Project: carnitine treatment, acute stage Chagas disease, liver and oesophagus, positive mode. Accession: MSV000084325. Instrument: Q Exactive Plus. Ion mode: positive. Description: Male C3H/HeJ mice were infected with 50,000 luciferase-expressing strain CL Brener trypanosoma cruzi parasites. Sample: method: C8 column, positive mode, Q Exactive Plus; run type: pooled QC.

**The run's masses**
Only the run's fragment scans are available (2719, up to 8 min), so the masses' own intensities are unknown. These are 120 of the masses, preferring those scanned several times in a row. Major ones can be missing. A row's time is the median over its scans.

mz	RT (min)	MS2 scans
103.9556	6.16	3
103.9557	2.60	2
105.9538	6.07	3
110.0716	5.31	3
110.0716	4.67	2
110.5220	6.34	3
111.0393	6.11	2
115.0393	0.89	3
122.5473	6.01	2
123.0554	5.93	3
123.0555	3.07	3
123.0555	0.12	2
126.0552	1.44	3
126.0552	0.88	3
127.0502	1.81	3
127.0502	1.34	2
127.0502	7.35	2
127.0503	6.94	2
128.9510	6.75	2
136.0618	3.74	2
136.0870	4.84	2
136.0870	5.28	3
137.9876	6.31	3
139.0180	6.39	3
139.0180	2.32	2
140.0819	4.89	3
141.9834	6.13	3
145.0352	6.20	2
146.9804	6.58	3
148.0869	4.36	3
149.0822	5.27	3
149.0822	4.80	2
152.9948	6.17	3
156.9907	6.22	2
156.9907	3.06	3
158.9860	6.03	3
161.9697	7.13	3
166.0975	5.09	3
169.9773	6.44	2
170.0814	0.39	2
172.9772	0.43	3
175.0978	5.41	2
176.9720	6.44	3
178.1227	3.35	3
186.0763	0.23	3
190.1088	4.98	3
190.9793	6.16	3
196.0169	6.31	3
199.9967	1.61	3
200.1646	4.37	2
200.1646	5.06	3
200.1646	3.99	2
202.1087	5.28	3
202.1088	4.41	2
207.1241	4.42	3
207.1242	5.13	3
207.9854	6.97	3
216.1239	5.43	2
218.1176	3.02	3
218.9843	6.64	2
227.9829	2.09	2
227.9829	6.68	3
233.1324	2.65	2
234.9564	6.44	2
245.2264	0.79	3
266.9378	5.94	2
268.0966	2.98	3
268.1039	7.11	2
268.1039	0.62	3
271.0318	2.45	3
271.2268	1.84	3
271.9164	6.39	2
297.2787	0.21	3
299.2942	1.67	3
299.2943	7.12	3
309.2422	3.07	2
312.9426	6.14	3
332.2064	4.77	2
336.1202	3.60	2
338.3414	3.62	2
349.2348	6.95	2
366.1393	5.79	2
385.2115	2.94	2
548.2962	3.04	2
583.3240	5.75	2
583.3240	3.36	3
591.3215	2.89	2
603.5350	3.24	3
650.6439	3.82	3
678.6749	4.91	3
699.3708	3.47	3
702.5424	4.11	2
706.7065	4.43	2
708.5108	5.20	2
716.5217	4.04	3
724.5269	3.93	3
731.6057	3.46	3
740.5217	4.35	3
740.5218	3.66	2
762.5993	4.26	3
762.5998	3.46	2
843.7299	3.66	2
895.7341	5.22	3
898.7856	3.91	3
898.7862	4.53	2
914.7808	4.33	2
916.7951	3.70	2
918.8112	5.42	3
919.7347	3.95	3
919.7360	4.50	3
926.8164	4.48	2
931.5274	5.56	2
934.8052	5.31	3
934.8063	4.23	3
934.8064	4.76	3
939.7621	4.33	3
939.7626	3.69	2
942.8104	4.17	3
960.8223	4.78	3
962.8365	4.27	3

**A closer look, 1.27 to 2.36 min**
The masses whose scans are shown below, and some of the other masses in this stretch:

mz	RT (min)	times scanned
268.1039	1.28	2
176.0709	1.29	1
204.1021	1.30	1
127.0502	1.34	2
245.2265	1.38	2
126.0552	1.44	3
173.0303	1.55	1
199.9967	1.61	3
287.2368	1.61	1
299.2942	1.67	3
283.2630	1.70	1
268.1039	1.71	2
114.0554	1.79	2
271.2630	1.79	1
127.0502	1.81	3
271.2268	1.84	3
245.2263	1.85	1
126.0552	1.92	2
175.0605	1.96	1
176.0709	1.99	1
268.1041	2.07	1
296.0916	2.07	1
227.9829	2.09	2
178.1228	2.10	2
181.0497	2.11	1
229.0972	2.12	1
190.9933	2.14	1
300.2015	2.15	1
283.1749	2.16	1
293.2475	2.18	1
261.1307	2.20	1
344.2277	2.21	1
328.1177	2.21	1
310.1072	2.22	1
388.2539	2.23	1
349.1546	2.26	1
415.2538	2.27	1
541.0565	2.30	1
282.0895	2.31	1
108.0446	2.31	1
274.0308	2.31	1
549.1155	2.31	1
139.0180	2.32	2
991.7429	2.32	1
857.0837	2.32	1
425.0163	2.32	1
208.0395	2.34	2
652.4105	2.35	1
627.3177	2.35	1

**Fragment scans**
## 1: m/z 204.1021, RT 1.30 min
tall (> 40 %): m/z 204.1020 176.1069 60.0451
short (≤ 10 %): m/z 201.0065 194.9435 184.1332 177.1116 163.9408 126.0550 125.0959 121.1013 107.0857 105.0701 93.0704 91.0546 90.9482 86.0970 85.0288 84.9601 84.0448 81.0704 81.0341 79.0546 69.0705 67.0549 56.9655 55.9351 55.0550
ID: Best ion formula, uncertain: C12H14NO2+. This spectrum alone may not be enough to confirm it. (p = 0.82).
Peaks:
55.0550 C4H7+
60.0451 C2H6NO+
67.0549 C5H7+
79.0546 C6H7+
81.0341 C5H5O+
81.0704 C6H9+
84.0448 C4H6NO+
85.0288 C4H5O2+
91.0546 C7H7+
93.0704 C7H9+
105.0701 C8H9+ loss of C4H5NO2
107.0857 C8H11+ loss of C4H3NO2
176.1069 C11H14NO+ loss of CO
204.1020 precursor

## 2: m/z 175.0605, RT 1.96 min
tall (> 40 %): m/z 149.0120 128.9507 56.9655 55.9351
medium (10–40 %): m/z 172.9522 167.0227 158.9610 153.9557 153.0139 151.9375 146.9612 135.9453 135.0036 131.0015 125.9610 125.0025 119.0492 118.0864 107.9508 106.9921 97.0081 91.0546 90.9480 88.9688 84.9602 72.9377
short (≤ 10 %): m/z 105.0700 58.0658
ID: Small ions: 105.0700 C8H9+.

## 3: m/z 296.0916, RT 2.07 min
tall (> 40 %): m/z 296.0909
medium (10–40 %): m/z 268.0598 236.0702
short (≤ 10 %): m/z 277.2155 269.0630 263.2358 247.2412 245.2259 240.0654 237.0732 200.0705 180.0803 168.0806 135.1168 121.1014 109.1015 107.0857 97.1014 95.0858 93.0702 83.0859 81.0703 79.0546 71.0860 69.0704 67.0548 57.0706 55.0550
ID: Best ion formula, uncertain: C17H14NO4+.

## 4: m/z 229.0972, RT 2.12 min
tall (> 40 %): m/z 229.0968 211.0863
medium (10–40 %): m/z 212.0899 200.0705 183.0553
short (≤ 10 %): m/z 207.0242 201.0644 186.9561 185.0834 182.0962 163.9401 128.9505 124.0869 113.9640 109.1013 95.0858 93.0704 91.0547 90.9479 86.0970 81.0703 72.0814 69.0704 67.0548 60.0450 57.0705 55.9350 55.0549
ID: Ion C13H13N2O2+, likely [M+H]+ of C13H12N2O2; structure open. (p = 0.91).
Peaks:
67.0548 C5H7+
81.0703 C6H9+
183.0553 C11H7N2O+ loss of C2H6O
185.0834 C12H11NO+•
200.0705 C12H10NO2+ loss of CH3N
211.0863 C13H11N2O+ loss of H2O
229.0968 precursor
Ranked candidates for C13H12N2O2 [M+H]+:
O=c1c(C=NO)cc2cccc3c2n1CCC3 50%
O=c1cc(C=NO)c2cccc3c2n1CCC3 4%
none of these 46%

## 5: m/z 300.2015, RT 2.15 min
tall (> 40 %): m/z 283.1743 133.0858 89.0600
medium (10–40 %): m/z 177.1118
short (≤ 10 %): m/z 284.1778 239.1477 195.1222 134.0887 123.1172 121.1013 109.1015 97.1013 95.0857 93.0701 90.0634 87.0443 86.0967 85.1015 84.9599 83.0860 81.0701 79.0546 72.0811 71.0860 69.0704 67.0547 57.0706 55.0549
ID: Hexaethylene glycol, OCCOCCOCCOCCOCCOCCO; C12H26O7, [M+NH4]+. No standard was run. (p = 0.90).
Peaks:
55.0549 C4H7+
57.0706 C4H9+
67.0547 C5H7+
69.0704 C5H9+
71.0860 C5H11+
81.0701 C6H9+
83.0860 C6H11+
89.0600 C4H9O2+ (piece *CCOCCO)
95.0857 C7H11+
97.1013 C7H13+
109.1015 C8H13+
133.0858 C6H13O3+ (piece *CCOCCOCCO)
Ranked candidates for C12H26O7 [M+NH4]+:
Hexaethylene glycol, OCCOCCOCCOCCOCCOCCO 90%
none of these 10%

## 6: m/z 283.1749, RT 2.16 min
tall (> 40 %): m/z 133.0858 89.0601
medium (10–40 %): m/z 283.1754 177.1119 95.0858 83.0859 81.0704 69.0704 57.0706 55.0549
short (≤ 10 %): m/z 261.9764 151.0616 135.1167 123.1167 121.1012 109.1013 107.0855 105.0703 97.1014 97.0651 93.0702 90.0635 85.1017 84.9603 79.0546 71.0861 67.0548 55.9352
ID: Comes out with scan 5, and the two masses fit one molecule, C12H26O7, as [M+NH4]+ there and [M+H]+ here. Hexaethylene glycol, OCCOCCOCCOCCOCCOCCO; C12H26O7, [M+H]+. No standard was run. (p = 0.92). Class: Organooxygen compounds.
Peaks:
55.0549 C4H7+
57.0706 C4H9+
67.0548 C5H7+
69.0704 C5H9+
71.0861 C5H11+
79.0546 C6H7+
81.0704 C6H9+
83.0859 C6H11+
85.1017 C6H13+
89.0601 C4H9O2+ (piece *CCOCCO)
93.0702 C7H9+
95.0858 C7H11+
97.0651 C6H9O+
97.1014 C7H13+
105.0703 C8H9+
107.0855 C8H11+
109.1013 C8H13+
121.1012 C9H13+
123.1167 C9H15+
133.0858 C6H13O3+ (piece *CCOCCOCCO)
135.1167 C10H15+
177.1119 C8H17O4+ (piece *CCOCCOCCOCCO)
283.1754 precursor
Ranked candidates for C12H26O7 [M+H]+:
Hexaethylene glycol, OCCOCCOCCOCCOCCOCCO 92%
none of these 8%

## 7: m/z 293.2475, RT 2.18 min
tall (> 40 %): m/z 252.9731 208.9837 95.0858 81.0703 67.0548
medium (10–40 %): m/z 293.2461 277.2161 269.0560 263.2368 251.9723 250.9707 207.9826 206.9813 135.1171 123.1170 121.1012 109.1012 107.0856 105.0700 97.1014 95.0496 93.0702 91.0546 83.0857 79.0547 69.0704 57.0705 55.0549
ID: Composition C19H33O2+; not identified further. (p = 1.00).
Peaks:
55.0549 C4H7+
57.0705 C4H9+
67.0548 C5H7+
69.0704 C5H9+
79.0547 C6H7+
81.0703 C6H9+
83.0857 C6H11+
91.0546 C7H7+
93.0702 C7H9+
95.0496 C6H7O+
95.0858 C7H11+
97.1014 C7H13+
105.0700 C8H9+
107.0856 C8H11+
109.1012 C8H13+
121.1012 C9H13+
123.1170 C9H15+
135.1171 C10H15+
263.2368 C18H31O+ loss of CH2O
277.2161 C18H29O2+ loss of CH4
293.2461 precursor

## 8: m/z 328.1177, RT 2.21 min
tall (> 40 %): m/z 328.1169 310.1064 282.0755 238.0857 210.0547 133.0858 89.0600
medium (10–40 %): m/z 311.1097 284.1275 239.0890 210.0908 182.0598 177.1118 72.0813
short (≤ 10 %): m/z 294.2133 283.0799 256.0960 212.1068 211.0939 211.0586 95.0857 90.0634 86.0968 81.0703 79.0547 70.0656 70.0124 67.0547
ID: Ion C18H18NO5+, likely [M+H]+ of C18H17NO5; structure open.

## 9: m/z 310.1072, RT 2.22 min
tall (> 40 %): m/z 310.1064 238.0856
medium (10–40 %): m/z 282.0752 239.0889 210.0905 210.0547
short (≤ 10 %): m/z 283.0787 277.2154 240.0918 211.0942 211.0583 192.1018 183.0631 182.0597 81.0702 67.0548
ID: Elutes with scan 8, and together they fit one molecule, C18H17NO5, as [M+H]+ there and [M+H-H2O]+ here. So this ion is probably C18H16NO4+.

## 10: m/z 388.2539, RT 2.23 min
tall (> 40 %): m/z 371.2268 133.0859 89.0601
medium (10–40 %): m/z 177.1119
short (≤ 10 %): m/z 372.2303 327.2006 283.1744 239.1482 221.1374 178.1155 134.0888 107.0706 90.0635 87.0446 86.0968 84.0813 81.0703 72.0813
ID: Octaethylene glycol, OCCOCCOCCOCCOCCOCCOCCOCCO; C16H34O9, [M+NH4]+. No standard was run. (p = 0.91). Class: Organooxygen compounds.
Peaks:
87.0446 C4H7O2+
89.0601 C4H9O2+ (piece *CCOCCO)
133.0859 C6H13O3+ (piece *CCOCCOCCO)
177.1119 C8H17O4+ (piece *CCOCCOCCOCCO)
Ranked candidates for C16H34O9 [M+NH4]+:
Octaethylene glycol, OCCOCCOCCOCCOCCOCCOCCOCCO 91%
none of these 9%

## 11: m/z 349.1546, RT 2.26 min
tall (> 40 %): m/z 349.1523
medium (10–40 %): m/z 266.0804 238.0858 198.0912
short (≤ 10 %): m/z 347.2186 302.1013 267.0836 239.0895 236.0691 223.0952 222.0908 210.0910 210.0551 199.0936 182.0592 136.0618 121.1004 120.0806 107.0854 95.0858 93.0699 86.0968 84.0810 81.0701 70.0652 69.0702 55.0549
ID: Small ions: 136.0618 C5H6N5+, 86.0968 C5H12N+, 84.0810 C5H10N+, 81.0701 C6H9+, 69.0702 C5H9+. Often a marker: 136.0618 (protonated adenine); isomers are possible.

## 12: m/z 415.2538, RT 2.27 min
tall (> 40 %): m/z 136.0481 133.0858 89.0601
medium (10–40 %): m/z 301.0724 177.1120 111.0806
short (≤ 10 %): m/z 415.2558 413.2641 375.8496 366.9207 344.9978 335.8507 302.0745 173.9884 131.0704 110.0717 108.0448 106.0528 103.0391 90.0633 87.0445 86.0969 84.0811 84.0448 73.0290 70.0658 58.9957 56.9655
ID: [M+H]+ of C18H38O10, probably Nonaethylene glycol, OCCOCCOCCOCCOCCOCCOCCOCCOCCO. (p = 0.79).
Peaks:
87.0445 C4H7O2+
89.0601 C4H9O2+ (piece *CCOCCO)
111.0806 C7H11O+
133.0858 C6H13O3+ (piece *CCOCCOCCO)
177.1120 C8H17O4+ (piece *CCOCCOCCOCCO)
415.2558 precursor
Ranked candidates for C18H38O10 [M+H]+:
Nonaethylene glycol, OCCOCCOCCOCCOCCOCCOCCOCCOCCO 79%
none of these 21%

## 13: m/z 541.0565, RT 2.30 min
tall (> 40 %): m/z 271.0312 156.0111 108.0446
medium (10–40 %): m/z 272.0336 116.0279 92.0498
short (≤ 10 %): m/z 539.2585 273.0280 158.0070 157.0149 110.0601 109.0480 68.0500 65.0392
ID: The ion at 271.0312 would be the monomer if this is a proton-bound dimer. Small ions: 110.0601 C6H8NO+, 108.0446 C6H6NO+, 92.0498 C6H6N+, 68.0500 C4H6N+.

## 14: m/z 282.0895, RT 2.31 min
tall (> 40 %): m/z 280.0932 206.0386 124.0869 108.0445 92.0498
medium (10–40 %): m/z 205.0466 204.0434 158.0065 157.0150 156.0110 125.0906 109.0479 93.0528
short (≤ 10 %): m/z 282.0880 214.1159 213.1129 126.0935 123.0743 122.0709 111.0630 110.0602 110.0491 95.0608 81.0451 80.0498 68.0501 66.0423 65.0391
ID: Neutral losses: C6H6 to 204.0434. Small ions: 124.0869 C6H10N3+, 110.0602 C6H8NO+, 108.0445 C6H6NO+, 95.0608 C5H7N2+, 92.0498 C6H6N+, 81.0451 C4H5N2+, 68.0501 C4H6N+, 65.0391 C5H5+.

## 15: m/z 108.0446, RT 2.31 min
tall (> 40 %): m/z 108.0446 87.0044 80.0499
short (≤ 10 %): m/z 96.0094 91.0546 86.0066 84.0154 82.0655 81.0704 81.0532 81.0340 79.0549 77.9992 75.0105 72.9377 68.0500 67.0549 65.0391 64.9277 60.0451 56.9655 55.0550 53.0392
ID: Composition C6H6NO+; not identified further. May be an in-source fragment. (p = 0.98).
Peaks:
53.0392 C4H5+ loss of C2HNO
65.0391 C5H5+ loss of HNCO
80.0499 C5H6N+ loss of CO
81.0340 C5H5O+ loss of HCN
108.0446 precursor

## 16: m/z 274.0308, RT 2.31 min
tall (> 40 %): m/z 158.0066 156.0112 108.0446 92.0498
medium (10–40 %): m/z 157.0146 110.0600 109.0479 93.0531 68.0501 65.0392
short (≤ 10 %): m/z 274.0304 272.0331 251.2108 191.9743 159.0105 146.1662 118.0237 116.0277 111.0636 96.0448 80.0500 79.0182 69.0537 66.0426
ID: Small ions: 108.0446 C6H6NO+, 92.0498 C6H6N+, 68.0501 C4H6N+, 65.0392 C5H5+.

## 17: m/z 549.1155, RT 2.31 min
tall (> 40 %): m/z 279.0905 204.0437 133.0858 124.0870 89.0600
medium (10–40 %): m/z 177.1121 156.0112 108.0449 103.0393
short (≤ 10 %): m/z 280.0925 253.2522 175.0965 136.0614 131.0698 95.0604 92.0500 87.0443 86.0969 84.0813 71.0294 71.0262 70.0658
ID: Small ions: 133.0858 C6H13O3+, 124.0870 C6H10N3+, 108.0449 C6H6NO+, 103.0393 C4H7O3+, 92.0500 C6H6N+, 89.0600 C4H9O2+, 87.0443 C4H7O2+, 86.0969 C5H12N+, 70.0658 C4H8N+. Often a marker: 133.0858 (polyethylene glycol unit), 89.0600 (polyethylene glycol unit); isomers are possible.

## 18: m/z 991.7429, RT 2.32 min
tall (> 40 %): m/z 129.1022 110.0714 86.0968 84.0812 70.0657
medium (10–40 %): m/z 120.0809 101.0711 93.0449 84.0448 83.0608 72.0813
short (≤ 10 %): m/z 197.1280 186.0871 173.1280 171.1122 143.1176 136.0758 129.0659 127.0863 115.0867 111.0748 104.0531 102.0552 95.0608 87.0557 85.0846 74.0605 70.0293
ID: Small ions: 129.1022 C6H13N2O+, 120.0809 C8H10N+, 110.0714 C5H8N3+, 102.0552 C4H8NO2+, 101.0711 C4H9N2O+, 93.0449 C5H5N2+, 86.0968 C5H12N+, 84.0812 C5H10N+, 84.0448 C4H6NO+, 83.0608 C4H7N2+, 74.0605 C3H8NO+, 72.0813 C4H10N+, 70.0657 C4H8N+. Often a marker: 110.0714 (histidine immonium), 86.0968 (leucine or isoleucine immonium), 84.0812 (lysine or pipecolate immonium); isomers are possible.

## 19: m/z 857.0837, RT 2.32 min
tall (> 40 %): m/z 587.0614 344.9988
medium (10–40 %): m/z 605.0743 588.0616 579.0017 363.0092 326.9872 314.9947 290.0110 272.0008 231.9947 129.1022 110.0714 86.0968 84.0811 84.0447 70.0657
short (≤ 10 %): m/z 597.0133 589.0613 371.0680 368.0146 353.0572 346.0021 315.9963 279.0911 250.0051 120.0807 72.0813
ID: Small ions: 129.1022 C6H13N2O+, 110.0714 C5H8N3+, 86.0968 C5H12N+, 84.0811 C5H10N+, 84.0447 C4H6NO+, 72.0813 C4H10N+, 70.0657 C4H8N+. Often a marker: 84.0811 (lysine or pipecolate immonium), 70.0657 (proline immonium); isomers are possible.

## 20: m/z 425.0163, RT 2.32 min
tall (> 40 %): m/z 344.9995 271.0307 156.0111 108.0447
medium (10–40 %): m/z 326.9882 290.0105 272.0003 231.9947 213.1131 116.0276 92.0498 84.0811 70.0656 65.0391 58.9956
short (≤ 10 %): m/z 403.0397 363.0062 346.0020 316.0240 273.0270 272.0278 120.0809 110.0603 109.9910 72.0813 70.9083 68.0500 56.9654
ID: Small ions: 120.0809 C8H10N+, 110.0603 C6H8NO+, 108.0447 C6H6NO+, 92.0498 C6H6N+, 84.0811 C5H10N+, 70.0656 C4H8N+, 68.0500 C4H6N+, 65.0391 C5H5+. Often a marker: 84.0811 (lysine or pipecolate immonium), 70.0656 (proline immonium); isomers are possible.

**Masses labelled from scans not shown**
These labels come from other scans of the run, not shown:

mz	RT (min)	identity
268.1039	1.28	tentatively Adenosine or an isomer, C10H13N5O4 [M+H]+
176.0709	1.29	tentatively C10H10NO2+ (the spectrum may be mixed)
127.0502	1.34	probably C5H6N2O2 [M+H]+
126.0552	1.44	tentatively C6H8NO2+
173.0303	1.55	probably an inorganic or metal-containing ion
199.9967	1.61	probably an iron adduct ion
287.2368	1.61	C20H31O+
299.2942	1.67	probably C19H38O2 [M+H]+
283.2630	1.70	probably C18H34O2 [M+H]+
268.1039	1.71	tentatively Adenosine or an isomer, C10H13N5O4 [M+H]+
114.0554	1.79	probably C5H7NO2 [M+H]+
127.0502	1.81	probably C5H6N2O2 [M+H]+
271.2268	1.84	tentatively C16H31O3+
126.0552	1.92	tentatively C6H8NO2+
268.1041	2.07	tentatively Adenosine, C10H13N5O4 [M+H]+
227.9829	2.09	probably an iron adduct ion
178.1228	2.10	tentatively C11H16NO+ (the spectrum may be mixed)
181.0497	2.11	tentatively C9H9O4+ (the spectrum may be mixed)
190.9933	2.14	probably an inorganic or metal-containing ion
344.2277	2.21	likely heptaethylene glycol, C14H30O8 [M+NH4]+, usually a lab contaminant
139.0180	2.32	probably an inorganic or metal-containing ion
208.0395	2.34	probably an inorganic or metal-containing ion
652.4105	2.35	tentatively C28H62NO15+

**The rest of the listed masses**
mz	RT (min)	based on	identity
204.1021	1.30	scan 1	tentatively C12H14NO2+
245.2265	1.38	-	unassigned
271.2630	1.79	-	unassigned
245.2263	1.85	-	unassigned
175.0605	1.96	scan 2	unassigned
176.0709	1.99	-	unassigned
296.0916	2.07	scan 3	tentatively C17H14NO4+
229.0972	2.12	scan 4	probably C13H12N2O2 [M+H]+
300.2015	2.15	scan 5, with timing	probably [M+NH4]+ of the molecule that gives 283.1749 (Hexaethylene glycol), usually a lab contaminant
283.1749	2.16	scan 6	Hexaethylene glycol, C12H26O7 [M+H]+, usually a lab contaminant
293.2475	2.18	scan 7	C19H33O2+
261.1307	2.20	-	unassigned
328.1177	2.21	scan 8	probably C18H17NO5 [M+H]+
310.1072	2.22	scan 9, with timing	probably [M+H-H2O]+ of the molecule that gives 328.1177 (C18H17NO5)
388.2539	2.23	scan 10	Octaethylene glycol, C16H34O9 [M+NH4]+, usually a lab contaminant
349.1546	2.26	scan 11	unassigned
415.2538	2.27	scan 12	likely Nonaethylene glycol, C18H38O10 [M+H]+, usually a lab contaminant
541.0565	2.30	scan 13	unassigned
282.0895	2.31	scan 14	unassigned
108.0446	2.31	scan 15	probably C6H6NO+
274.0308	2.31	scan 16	unassigned
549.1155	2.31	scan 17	unassigned
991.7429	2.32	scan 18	unassigned
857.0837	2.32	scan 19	unassigned
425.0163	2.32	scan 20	unassigned
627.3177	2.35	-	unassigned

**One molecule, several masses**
- At 2.16 min, 2 masses probably come from one molecule, Hexaethylene glycol (C12H26O7), usually a lab contaminant: 283.1749 [M+H]+ and 300.2015 [M+NH4]+.
- At 2.21 min, 2 masses probably come from one molecule, C18H17NO5: 328.1177 [M+H]+ and 310.1072 [M+H-H2O]+.